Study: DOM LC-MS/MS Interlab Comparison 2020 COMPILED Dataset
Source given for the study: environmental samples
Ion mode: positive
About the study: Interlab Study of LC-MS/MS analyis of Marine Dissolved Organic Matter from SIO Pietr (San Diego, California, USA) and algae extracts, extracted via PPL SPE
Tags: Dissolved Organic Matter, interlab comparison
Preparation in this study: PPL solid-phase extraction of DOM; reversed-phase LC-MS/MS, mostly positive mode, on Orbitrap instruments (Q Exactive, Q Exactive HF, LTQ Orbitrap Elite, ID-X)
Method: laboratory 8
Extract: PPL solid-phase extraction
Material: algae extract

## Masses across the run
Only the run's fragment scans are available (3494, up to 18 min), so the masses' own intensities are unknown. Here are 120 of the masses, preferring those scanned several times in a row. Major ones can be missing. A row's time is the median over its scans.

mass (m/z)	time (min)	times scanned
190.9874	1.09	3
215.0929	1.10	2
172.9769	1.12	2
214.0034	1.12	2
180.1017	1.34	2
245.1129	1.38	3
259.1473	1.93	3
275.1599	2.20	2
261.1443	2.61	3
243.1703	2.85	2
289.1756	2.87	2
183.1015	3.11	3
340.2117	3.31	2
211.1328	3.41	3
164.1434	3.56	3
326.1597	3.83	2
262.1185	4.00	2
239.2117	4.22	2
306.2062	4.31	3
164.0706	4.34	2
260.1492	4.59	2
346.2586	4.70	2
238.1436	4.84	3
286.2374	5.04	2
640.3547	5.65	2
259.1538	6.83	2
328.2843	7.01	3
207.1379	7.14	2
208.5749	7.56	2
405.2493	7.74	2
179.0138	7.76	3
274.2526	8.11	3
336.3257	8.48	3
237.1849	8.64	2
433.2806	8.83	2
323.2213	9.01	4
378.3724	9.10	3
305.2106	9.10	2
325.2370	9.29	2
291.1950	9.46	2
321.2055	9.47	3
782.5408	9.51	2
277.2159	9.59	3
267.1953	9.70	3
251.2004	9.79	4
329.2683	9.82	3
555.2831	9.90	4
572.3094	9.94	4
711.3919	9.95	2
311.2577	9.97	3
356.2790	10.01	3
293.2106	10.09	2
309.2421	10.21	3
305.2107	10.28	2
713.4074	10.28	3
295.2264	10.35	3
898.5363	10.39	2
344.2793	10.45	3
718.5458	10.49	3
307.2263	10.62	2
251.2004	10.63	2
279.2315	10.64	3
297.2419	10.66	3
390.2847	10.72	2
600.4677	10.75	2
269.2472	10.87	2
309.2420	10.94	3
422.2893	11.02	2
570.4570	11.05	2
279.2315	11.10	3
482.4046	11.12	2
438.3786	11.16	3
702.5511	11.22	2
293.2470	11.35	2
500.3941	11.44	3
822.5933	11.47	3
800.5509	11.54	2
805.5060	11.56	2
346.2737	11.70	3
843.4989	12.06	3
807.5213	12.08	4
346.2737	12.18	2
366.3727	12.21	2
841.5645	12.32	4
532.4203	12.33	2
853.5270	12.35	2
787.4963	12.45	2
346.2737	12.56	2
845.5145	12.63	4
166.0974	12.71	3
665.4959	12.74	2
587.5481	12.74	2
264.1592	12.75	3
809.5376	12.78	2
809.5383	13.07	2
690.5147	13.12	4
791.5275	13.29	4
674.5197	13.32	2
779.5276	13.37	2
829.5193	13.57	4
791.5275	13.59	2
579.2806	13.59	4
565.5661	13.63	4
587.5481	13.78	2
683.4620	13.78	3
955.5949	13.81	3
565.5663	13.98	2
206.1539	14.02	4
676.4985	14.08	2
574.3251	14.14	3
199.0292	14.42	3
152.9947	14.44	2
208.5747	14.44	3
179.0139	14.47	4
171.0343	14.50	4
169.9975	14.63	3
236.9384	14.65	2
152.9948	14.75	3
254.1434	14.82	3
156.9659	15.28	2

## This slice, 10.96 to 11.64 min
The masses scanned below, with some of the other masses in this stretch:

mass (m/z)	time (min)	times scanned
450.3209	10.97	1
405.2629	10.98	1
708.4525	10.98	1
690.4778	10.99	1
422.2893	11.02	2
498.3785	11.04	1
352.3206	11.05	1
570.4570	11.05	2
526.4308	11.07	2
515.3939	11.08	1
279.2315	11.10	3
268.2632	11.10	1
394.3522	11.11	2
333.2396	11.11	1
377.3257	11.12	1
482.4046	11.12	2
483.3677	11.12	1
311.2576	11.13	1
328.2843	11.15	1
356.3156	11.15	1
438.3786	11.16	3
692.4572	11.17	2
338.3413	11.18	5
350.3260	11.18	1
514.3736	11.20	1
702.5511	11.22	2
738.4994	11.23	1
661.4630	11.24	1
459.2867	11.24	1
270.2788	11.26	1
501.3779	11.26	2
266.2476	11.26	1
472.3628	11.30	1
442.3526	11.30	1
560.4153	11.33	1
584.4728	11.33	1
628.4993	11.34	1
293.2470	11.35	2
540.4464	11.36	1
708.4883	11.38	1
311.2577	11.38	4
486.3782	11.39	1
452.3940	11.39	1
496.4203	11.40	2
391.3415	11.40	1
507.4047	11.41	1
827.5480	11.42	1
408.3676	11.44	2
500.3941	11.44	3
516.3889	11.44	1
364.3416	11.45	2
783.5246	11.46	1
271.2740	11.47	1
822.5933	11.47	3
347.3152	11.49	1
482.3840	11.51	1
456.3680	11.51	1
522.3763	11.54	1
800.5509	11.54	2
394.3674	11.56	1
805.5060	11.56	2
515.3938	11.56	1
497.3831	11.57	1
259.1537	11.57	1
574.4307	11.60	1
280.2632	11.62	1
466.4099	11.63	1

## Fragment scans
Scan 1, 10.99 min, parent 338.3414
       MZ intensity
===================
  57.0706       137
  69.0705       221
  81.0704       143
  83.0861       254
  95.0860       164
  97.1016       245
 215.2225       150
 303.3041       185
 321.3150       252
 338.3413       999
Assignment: Tentatively the lipid FA 22:1 amide (C22H43NO, [M+H]+).
Fragment ions: 338.3413 = precursor | 321.3150 = C22H41O+ loss of NH3 | 97.1016 = C7H13+ | 95.0860 = C7H11+ | 83.0861 = C6H11+ | 81.0704 = C6H9+ | 69.0705 = C5H9+ | 57.0706 = C4H9+

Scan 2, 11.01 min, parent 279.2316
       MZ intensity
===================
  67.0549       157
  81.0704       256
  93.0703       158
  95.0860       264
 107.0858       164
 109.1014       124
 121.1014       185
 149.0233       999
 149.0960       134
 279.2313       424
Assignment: The ion is C18H31O2+. Likely class: Fatty Acyls. This scan alone may not settle the call.
Fragment ions: 279.2313 = precursor | 149.0960 = C10H13O+ | 121.1014 = C9H13+ | 109.1014 = C8H13+ | 107.0858 = C8H11+ | 95.0860 = C7H11+ | 93.0703 = C7H9+ | 81.0704 = C6H9+ | 67.0549 = C5H7+

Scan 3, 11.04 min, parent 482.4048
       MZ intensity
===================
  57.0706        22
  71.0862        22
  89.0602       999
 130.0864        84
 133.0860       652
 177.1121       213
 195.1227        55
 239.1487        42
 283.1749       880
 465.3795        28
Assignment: Likely formula C25H52O7 ([M+NH4]+, ion C25H56NO7+). Likely class: Organooxygen compounds.
Ranked candidates for C25H52O7 [M+NH4]+: CCCCCCCCCCCCCOCCOCCOCCOCCOCCOCCO 27% | CCCCCCCCCCCC(C)OCCOCCOCCOCCOCCOCCO (in silico) 8% | something else 65%
Fragment ions: 283.1749 = C12H27O7+ | 239.1487 = C10H23O6+ | 195.1227 = C8H19O5+

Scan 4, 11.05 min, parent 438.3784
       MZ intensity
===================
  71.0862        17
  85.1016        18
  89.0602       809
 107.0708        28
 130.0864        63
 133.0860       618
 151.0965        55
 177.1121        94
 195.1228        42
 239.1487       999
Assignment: Likely formula C23H48O6 ([M+NH4]+, ion C23H52NO6+). Likely class: Organooxygen compounds.
Ranked candidates for C23H48O6 [M+NH4]+: 2-[2-[2-[2-(2-tridecoxyethoxy)ethoxy]ethoxy]ethoxy]ethanol, CCCCCCCCCCCCCOCCOCCOCCOCCOCCO 20% | CCCCCCCCCCCC(C)OCCOCCOCCOCCOCCO (in silico) 11% | something else 69%
Fragment ions: 239.1487 = C10H23O6+ | 195.1228 = C8H19O5+ | 151.0965 = C6H15O4+

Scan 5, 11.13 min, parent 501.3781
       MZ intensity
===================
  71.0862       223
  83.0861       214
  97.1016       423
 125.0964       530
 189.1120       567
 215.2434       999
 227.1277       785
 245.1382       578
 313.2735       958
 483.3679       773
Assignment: The ion is C28H53O7+. Likely class: Glycerolipids.
Fragment ions: 483.3679 = C28H51O6+ loss of H2O | 313.2735 = C19H37O3+ | 245.1382 = C12H21O5+ | 227.1277 = C12H19O4+ | 189.1120 = C9H17O4+ | 125.0964 = C8H13O+ | 97.1016 = C7H13+ | 83.0861 = C6H11+ | 71.0862 = C5H11+

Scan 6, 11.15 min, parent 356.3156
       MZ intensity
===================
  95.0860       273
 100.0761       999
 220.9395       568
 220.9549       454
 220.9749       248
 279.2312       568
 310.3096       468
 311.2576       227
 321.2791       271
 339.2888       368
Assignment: Likely formula C21H41NO3 ([M+H]+, ion C21H42NO3+).

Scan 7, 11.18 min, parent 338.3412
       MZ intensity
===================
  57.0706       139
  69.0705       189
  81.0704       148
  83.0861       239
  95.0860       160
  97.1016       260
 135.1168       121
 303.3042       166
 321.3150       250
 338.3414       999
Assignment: Likely formula C22H43NO ([M+H]+, ion C22H44NO+). Likely class: Fatty Acyls.
Fragment ions: 338.3414 = precursor | 321.3150 = C22H41O+ loss of NH3 | 303.3042 = C22H39+ loss of H2O + NH3 | 135.1168 = C10H15+ | 97.1016 = C7H13+ | 95.0860 = C7H11+ | 83.0861 = C6H11+ | 81.0704 = C6H9+ | 69.0705 = C5H9+ | 57.0706 = C4H9+

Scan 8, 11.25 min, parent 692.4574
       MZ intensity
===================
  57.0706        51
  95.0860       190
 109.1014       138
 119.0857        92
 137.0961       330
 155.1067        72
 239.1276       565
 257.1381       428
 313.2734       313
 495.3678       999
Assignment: Likely formula C35H62O12 ([M+NH4]+, ion C35H66NO12+).
Fragment ions: 495.3678 = C29H51O6+ | 313.2734 = C19H37O3+ | 257.1381 = C13H21O5+ | 239.1276 = C13H19O4+ | 155.1067 = C9H15O2+ | 137.0961 = C9H13O+ | 119.0857 = C9H11+ | 109.1014 = C8H13+ | 95.0860 = C7H11+ | 57.0706 = C4H9+

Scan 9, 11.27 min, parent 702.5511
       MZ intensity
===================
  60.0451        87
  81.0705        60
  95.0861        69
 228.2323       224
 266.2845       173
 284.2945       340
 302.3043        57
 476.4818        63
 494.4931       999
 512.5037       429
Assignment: Likely formula C39H75NO9 ([M+H]+, ion C39H76NO9+). Likely class: Sphingolipids.
Fragment ions: 512.5037 = C32H66NO3+ | 494.4931 = C32H64NO2+ | 284.2945 = C18H38NO+ | 266.2845 = C18H36N+ | 228.2323 = C14H30NO+ | 95.0861 = C7H11+ | 81.0705 = C6H9+ | 60.0451 = C2H6NO+

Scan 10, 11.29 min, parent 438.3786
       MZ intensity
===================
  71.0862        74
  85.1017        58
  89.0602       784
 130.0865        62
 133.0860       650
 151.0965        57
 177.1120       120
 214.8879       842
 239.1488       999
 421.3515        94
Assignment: Likely formula C23H48O6 ([M+NH4]+, ion C23H52NO6+). Likely class: Organooxygen compounds.
Ranked candidates for C23H48O6 [M+NH4]+: 2-[2-[2-[2-(2-tridecoxyethoxy)ethoxy]ethoxy]ethoxy]ethanol, CCCCCCCCCCCCCOCCOCCOCCOCCOCCO 15% | CCCCCCCCCCCC(C)OCCOCCOCCOCCOCCO (in silico) 5% | something else 80%
Fragment ions: 239.1488 = C10H23O6+ | 151.0965 = C6H15O4+ | 85.1017 = C6H13+ | 71.0862 = C5H11+

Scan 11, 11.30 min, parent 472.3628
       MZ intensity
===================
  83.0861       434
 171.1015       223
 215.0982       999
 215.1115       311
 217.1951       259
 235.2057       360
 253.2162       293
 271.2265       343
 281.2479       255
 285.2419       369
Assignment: Tentative composition C26H50NO6+.
Fragment ions: 281.2479 = C18H33O2+ | 271.2265 = C16H31O3+ | 253.2162 = C16H29O2+ | 235.2057 = C16H27O+ | 217.1951 = C16H25+ | 171.1015 = C9H15O3+ | 83.0861 = C6H11+

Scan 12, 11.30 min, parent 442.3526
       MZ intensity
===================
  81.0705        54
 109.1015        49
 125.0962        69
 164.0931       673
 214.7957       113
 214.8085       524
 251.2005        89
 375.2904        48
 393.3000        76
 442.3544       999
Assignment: Tentative composition C25H48NO5+. Another ion of the same compound would help confirm this.

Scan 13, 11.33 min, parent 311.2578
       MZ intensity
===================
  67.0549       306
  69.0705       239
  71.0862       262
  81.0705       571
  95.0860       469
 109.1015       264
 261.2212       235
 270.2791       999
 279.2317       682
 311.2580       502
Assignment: The ion is C19H35O3+.
Fragment ions: 311.2580 = precursor | 279.2317 = C18H31O2+ loss of CH4O | 261.2212 = C18H29O+ | 109.1015 = C8H13+ | 95.0860 = C7H11+ | 81.0705 = C6H9+ | 71.0862 = C5H11+ | 69.0705 = C5H9+ | 67.0549 = C5H7+

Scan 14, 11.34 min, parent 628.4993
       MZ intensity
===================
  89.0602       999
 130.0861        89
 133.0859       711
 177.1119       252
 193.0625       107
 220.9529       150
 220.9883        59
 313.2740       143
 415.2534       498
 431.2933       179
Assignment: [M+NH4]+ of C32H66O10; a weak lead is CCCCCCCCCCCCCCOCCOCCOCCOCCOCCOCCOCCOCCOCCO or something close to it. Likely class: Organooxygen compounds.
Fragment ions: 415.2534 = C18H39O10+ | 313.2740 = C19H37O3+ | 177.1119 = C8H17O4+ | 133.0859 = C6H13O3+ | 89.0602 = C4H9O2+

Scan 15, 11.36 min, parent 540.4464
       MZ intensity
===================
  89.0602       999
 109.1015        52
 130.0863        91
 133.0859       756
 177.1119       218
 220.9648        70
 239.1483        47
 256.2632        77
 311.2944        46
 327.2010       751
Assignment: [M+NH4]+ of C28H58O8; a weak lead is CCCCCCCCCCCCCCOCCOCCOCCOCCOCCOCCOCCO or something close to it. Likely class: Organooxygen compounds.
Fragment ions: 327.2010 = C14H31O8+ | 256.2632 = C16H34NO+ | 109.1015 = C8H13+

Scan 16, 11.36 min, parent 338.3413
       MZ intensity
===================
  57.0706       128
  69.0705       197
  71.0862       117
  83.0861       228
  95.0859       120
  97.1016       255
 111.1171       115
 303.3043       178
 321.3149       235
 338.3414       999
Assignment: Likely formula C22H43NO ([M+H]+, ion C22H44NO+). Likely class: Fatty Acyls.
Fragment ions: 338.3414 = precursor | 321.3149 = C22H41O+ loss of NH3 | 303.3043 = C22H39+ loss of H2O + NH3 | 111.1171 = C8H15+ | 97.1016 = C7H13+ | 95.0859 = C7H11+ | 83.0861 = C6H11+ | 71.0862 = C5H11+ | 69.0705 = C5H9+ | 57.0706 = C4H9+

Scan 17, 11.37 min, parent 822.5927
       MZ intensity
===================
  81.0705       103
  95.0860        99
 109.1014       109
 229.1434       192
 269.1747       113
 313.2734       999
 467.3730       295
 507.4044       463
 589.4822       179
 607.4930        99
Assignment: Likely formula C43H80O13 ([M+NH4]+, ion C43H84NO13+).
Fragment ions: 467.3730 = C28H51O5+ | 313.2734 = C19H37O3+ | 269.1747 = C15H25O4+ | 229.1434 = C12H21O4+ | 109.1014 = C8H13+ | 95.0860 = C7H11+ | 81.0705 = C6H9+

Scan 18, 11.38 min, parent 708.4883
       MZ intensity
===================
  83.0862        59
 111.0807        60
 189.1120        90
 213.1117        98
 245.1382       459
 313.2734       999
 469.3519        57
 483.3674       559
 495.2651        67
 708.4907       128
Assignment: Tentative composition C34H71NNaO12+. Another ion of the same compound would help confirm this.
Fragment ions: 708.4907 = precursor | 483.3674 = C26H52NaO6+ | 469.3519 = C25H50NaO6+ | 313.2734 = C19H37O3+ | 245.1382 = C12H21O5+ | 213.1117 = C11H17O4+ | 189.1120 = C9H17O4+ | 111.0807 = C7H11O+ | 83.0862 = C6H11+

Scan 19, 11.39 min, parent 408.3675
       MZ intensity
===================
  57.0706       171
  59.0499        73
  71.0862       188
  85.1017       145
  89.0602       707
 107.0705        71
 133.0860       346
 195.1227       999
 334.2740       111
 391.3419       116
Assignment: [M+NH4]+ of C22H46O5; a weak lead is 2-[2-[2-(2-tetradecoxyethoxy)ethoxy]ethoxy]ethanol, CCCCCCCCCCCCCCOCCOCCOCCOCCO or something close to it. Likely class: Organooxygen compounds.
Fragment ions: 391.3419 = C22H47O5+ loss of NH3 | 195.1227 = C8H19O5+ | 107.0705 = C4H11O3+ | 85.1017 = C6H13+ | 71.0862 = C5H11+ | 59.0499 = C3H7O+ | 57.0706 = C4H9+

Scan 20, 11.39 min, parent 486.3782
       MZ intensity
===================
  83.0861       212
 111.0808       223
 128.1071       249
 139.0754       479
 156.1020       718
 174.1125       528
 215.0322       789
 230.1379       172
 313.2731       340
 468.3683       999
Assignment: Likely formula C27H51NO6 ([M+H]+, ion C27H52NO6+). Likely class: Glycerolipids.
Fragment ions: 468.3683 = C27H50NO5+ loss of H2O | 174.1125 = C8H16NO3+ | 156.1020 = C8H14NO2+ | 139.0754 = C8H11O2+ | 128.1071 = C7H14NO+ | 111.0808 = C7H11O+ | 83.0861 = C6H11+

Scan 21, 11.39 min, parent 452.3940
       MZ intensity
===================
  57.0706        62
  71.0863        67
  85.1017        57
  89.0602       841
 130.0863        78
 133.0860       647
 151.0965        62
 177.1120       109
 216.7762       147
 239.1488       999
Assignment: Likely CCCCCCCCCCCCCCOCCOCCOCCOCCOCCO or a close isomer (C24H50O6, [M+NH4]+). Likely class: Organooxygen compounds.
Fragment ions: 239.1488 = C10H23O6+ | 151.0965 = C6H15O4+ | 85.1017 = C6H13+ | 71.0863 = C5H11+ | 57.0706 = C4H9+

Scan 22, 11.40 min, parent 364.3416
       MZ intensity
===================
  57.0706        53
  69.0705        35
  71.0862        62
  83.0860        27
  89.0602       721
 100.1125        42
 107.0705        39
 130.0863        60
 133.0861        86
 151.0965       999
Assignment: [M+NH4]+ of C20H42O4; a weak lead is 2-[2-(2-tetradecoxyethoxy)ethoxy]ethanol, CCCCCCCCCCCCCCOCCOCCOCCO or something close to it. Likely class: Organooxygen compounds.
Fragment ions: 151.0965 = C6H15O4+ | 71.0862 = C5H11+ | 57.0706 = C4H9+

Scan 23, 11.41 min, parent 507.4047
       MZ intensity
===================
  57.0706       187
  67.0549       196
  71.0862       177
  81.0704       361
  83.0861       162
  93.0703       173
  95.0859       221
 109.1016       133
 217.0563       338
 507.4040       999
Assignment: Tentative composition C31H55O5+.
Fragment ions: 507.4040 = precursor | 109.1016 = C8H13+ | 95.0859 = C7H11+ | 93.0703 = C7H9+ | 83.0861 = C6H11+ | 81.0704 = C6H9+ | 71.0862 = C5H11+ | 67.0549 = C5H7+ | 57.0706 = C4H9+

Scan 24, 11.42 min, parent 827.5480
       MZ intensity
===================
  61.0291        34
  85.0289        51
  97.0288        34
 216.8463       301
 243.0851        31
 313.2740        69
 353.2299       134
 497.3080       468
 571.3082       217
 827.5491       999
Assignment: Comes out with scan 17, and together they fit one molecule, C43H80O13, as [M+NH4]+ there and [M+Na]+ here. That would make the ion C43H80NaO13+.
Fragment ions: 827.5491 = precursor | 571.3082 = C27H48NaO11+ | 497.3080 = C25H46NaO8+ | 353.2299 = C18H34NaO5+ | 313.2740 = C19H37O3+ | 243.0851 = C9H16NaO6+ | 97.0288 = C5H5O2+ | 85.0289 = C4H5O2+ | 61.0291 = C2H5O2+

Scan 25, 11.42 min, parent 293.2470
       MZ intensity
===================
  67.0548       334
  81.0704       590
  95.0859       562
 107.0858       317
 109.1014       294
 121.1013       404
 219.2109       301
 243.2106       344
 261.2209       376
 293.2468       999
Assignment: Tentatively the lipid FA 18:3 methyl ester (C19H32O2, [M+H]+).
Fragment ions: 293.2468 = precursor | 261.2209 = C18H29O+ loss of CH4O | 243.2106 = C18H27+ | 219.2109 = C16H27+ loss of C3H6O2 | 121.1013 = C9H13+ | 109.1014 = C8H13+ | 107.0858 = C8H11+ | 95.0859 = C7H11+ | 81.0704 = C6H9+ | 67.0548 = C5H7+

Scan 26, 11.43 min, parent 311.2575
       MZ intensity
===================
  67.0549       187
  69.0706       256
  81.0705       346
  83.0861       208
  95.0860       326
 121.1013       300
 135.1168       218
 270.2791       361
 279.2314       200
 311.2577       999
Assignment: The ion is C19H35O3+.
Fragment ions: 311.2577 = precursor | 279.2314 = C18H31O2+ loss of CH4O | 135.1168 = C10H15+ | 121.1013 = C9H13+ | 95.0860 = C7H11+ | 83.0861 = C6H11+ | 81.0705 = C6H9+ | 69.0706 = C5H9+ | 67.0549 = C5H7+

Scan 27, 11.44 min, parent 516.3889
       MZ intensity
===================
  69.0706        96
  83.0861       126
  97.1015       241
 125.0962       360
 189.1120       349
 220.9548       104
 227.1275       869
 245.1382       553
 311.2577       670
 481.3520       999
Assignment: Tentative composition C28H54NO7+.
Fragment ions: 481.3520 = C28H49O6+ loss of H2O + NH3 | 311.2577 = C19H35O3+ | 245.1382 = C12H21O5+ | 227.1275 = C12H19O4+ | 189.1120 = C9H17O4+ | 125.0962 = C8H13O+ | 97.1015 = C7H13+ | 83.0861 = C6H11+ | 69.0706 = C5H9+

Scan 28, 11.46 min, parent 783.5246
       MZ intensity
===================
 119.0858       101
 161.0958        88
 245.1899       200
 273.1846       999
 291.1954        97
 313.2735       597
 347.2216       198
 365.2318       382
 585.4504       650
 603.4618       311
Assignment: Losses from the precursor: C6H12O6 to 603.4618. Small ions: 119.0858 C9H11+.

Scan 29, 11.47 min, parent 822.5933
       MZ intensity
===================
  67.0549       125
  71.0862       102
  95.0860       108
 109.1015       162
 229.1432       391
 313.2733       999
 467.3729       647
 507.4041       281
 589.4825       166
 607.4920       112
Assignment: Likely formula C43H80O13 ([M+NH4]+, ion C43H84NO13+).

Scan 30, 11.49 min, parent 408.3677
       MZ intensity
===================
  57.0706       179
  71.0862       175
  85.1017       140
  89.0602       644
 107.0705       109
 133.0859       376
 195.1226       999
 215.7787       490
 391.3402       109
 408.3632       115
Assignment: Likely formula C22H46O5 ([M+NH4]+, ion C22H50NO5+). Likely class: Organooxygen compounds.
Ranked candidates for C22H46O5 [M+NH4]+: 2-[2-[2-(2-tetradecoxyethoxy)ethoxy]ethoxy]ethanol, CCCCCCCCCCCCCCOCCOCCOCCOCCO 29% | CCCCCCCCCCCCC(C)OCCOCCOCCOCCO (in silico) 3% | something else 68%
Fragment ions: 195.1226 = C8H19O5+ | 107.0705 = C4H11O3+ | 85.1017 = C6H13+ | 71.0862 = C5H11+ | 57.0706 = C4H9+

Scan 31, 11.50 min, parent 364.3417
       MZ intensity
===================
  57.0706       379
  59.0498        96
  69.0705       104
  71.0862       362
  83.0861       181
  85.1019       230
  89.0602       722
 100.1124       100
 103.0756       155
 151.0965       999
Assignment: [M+NH4]+ of C20H42O4; a weak lead is 2-[2-(2-tetradecoxyethoxy)ethoxy]ethanol, CCCCCCCCCCCCCCOCCOCCOCCO or something close to it. Likely class: Organooxygen compounds.
Fragment ions: 151.0965 = C6H15O4+ | 103.0756 = C5H11O2+ | 85.1019 = C6H13+ | 83.0861 = C6H11+ | 71.0862 = C5H11+ | 69.0705 = C5H9+ | 59.0498 = C3H7O+ | 57.0706 = C4H9+

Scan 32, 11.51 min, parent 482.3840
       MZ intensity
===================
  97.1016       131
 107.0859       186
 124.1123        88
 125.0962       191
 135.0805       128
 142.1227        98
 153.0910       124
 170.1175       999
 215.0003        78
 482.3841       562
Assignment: Tentative composition C28H52NO5+. Another ion of the same compound would help confirm this.
Fragment ions: 482.3841 = precursor | 170.1175 = C9H16NO2+ | 153.0910 = C9H13O2+ | 142.1227 = C8H16NO+ | 135.0805 = C9H11O+ | 125.0962 = C8H13O+ | 124.1123 = C8H14N+ | 107.0859 = C8H11+ | 97.1016 = C7H13+

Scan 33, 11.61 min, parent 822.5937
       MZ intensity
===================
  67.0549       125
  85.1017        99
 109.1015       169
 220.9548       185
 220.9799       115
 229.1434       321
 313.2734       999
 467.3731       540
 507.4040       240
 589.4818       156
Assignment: Likely formula C43H80O13 ([M+NH4]+, ion C43H84NO13+).
Fragment ions: 467.3731 = C28H51O5+ | 313.2734 = C19H37O3+ | 229.1434 = C12H21O4+ | 220.9799 = C5H3NO9+• | 109.1015 = C8H13+ | 85.1017 = C6H13+ | 67.0549 = C5H7+

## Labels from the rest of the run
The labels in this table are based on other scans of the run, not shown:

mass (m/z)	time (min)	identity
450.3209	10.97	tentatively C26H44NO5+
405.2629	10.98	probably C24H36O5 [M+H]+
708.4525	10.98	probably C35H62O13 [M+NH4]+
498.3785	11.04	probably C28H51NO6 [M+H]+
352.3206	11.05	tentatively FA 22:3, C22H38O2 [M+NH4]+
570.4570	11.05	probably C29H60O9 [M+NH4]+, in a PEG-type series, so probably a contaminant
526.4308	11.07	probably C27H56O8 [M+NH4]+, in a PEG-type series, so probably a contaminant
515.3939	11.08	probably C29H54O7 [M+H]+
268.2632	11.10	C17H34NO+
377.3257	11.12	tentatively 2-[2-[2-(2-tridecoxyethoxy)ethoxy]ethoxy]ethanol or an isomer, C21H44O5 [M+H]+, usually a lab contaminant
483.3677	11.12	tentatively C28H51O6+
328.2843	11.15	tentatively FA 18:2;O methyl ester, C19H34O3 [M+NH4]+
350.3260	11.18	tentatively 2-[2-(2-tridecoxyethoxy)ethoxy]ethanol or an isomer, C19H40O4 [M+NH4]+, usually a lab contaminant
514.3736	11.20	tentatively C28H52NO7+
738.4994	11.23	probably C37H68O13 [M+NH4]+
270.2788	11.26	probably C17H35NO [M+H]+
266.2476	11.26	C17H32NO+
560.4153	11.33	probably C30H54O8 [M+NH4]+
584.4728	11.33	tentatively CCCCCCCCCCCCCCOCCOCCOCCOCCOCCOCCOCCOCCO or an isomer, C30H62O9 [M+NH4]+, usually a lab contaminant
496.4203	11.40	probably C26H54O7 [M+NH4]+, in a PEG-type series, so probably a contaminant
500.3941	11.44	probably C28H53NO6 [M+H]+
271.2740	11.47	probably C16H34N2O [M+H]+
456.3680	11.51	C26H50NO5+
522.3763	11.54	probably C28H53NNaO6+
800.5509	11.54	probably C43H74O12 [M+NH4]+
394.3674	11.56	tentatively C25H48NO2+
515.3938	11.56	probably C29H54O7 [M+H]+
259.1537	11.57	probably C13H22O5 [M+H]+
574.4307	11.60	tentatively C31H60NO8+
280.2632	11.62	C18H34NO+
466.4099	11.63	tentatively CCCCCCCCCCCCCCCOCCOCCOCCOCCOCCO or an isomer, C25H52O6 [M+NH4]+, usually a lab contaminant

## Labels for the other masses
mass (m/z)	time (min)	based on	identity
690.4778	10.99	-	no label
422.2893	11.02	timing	probably [M+NH4]+ of the molecule that gives 405.2629 (C24H36O5)
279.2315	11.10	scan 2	probably C18H31O2+
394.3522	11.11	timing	probably [M+NH4]+ of the molecule that gives 377.3257 (C21H44O5), usually a lab contaminant
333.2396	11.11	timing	probably [M+Na]+ of the molecule that gives 328.2843 (tentatively FA 18:2;O methyl ester)
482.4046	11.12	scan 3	probably C25H52O7 [M+NH4]+, in a PEG-type series, so probably a contaminant
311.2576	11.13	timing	probably [M+H]+ of the molecule that gives 328.2843 (tentatively FA 18:2;O methyl ester)
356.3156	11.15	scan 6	probably C21H41NO3 [M+H]+
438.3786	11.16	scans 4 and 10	probably C23H48O6 [M+NH4]+, in a PEG-type series, so probably a contaminant
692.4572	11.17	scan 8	probably C35H62O12 [M+NH4]+
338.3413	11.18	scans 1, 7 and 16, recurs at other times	tentatively FA 22:1 amide, C22H43NO [M+H]+, usually a lab contaminant (perhaps background, or a peak's tail)
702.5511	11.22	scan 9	probably C39H75NO9 [M+H]+
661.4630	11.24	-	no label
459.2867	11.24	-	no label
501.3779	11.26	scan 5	C28H53O7+
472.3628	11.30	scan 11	tentatively C26H50NO6+
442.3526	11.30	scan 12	tentatively C25H48NO5+
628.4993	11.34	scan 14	tentatively CCCCCCCCCCCCCCOCCOCCOCCOCCOCCOCCOCCOCCOCCO or an isomer, C32H66O10 [M+NH4]+, usually a lab contaminant
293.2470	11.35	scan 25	tentatively FA 18:3 methyl ester, C19H32O2 [M+H]+
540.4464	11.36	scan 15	tentatively CCCCCCCCCCCCCCOCCOCCOCCOCCOCCOCCOCCO or an isomer, C28H58O8 [M+NH4]+, usually a lab contaminant
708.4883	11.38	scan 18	tentatively C34H71NNaO12+
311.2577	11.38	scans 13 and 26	C19H35O3+
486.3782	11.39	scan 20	probably C27H51NO6 [M+H]+
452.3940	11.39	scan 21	likely CCCCCCCCCCCCCCOCCOCCOCCOCCOCCO or an isomer, C24H50O6 [M+NH4]+, usually a lab contaminant
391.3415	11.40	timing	probably [M+H]+ of the molecule that gives 408.3676 (C22H46O5), usually a lab contaminant
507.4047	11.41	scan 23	tentatively C31H55O5+
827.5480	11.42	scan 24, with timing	probably [M+Na]+ of the molecule that gives 822.5933 (C43H80O13)
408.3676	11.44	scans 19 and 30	tentatively 2-[2-[2-(2-tetradecoxyethoxy)ethoxy]ethoxy]ethanol or an isomer, C22H46O5 [M+NH4]+, usually a lab contaminant
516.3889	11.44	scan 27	tentatively C28H54NO7+
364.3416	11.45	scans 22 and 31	tentatively 2-[2-(2-tetradecoxyethoxy)ethoxy]ethanol or an isomer, C20H42O4 [M+NH4]+, usually a lab contaminant
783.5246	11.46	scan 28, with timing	probably [M+H]+ of the molecule that gives 800.5509 (C43H74O12)
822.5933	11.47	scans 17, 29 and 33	probably C43H80O13 [M+NH4]+
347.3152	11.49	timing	probably [M+H]+ of the molecule that gives 364.3416 (tentatively 2-[2-(2-tetradecoxyethoxy)ethoxy]ethanol or an isomer), usually a lab contaminant
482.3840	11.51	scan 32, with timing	probably [M+H-H2O]+ of the molecule that gives 500.3941 (C28H53NO6)
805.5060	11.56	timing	probably [M+Na]+ of the molecule that gives 800.5509 (C43H74O12)
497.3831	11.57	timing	probably [M+H-H2O]+ of the molecule that gives 515.3938 (C29H54O7)

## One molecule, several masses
- At 10.98 min, 2 masses probably come from one molecule, C24H36O5: 405.2629 [M+H]+ and 422.2893 [M+NH4]+.
- At 11.12 min, 2 masses probably come from one molecule, tentatively 2-[2-[2-(2-tridecoxyethoxy)ethoxy]ethoxy]ethanol or an isomer (C21H44O5), usually a lab contaminant: 377.3257 [M+H]+ and 394.3522 [M+NH4]+.
- At 11.15 min, 3 masses probably come from one molecule, tentatively FA 18:2;O methyl ester (C19H34O3): 328.2843 [M+NH4]+, 311.2576 [M+H]+ and 333.2396 [M+Na]+.
- At 11.44 min, 2 masses probably come from one molecule, tentatively 2-[2-[2-(2-tetradecoxyethoxy)ethoxy]ethoxy]ethanol or an isomer (C22H46O5), usually a lab contaminant: 408.3676 [M+NH4]+ and 391.3415 [M+H]+.
- At 11.44 min, 2 masses probably come from one molecule, C28H53NO6: 500.3941 [M+H]+ and 482.3840 [M+H-H2O]+.
- At 11.45 min, 2 masses probably come from one molecule, tentatively 2-[2-(2-tetradecoxyethoxy)ethoxy]ethanol or an isomer (C20H42O4), usually a lab contaminant: 364.3416 [M+NH4]+ and 347.3152 [M+H]+.
- At 11.47 min, 2 masses probably come from one molecule, C43H80O13: 822.5933 [M+NH4]+ and 827.5480 [M+Na]+.
- At 11.54 min, 3 masses probably come from one molecule, C43H74O12: 800.5509 [M+NH4]+, 783.5246 [M+H]+ and 805.5060 [M+Na]+.
- At 11.56 min, 2 masses probably come from one molecule, C29H54O7: 515.3938 [M+H]+ and 497.3831 [M+H-H2O]+.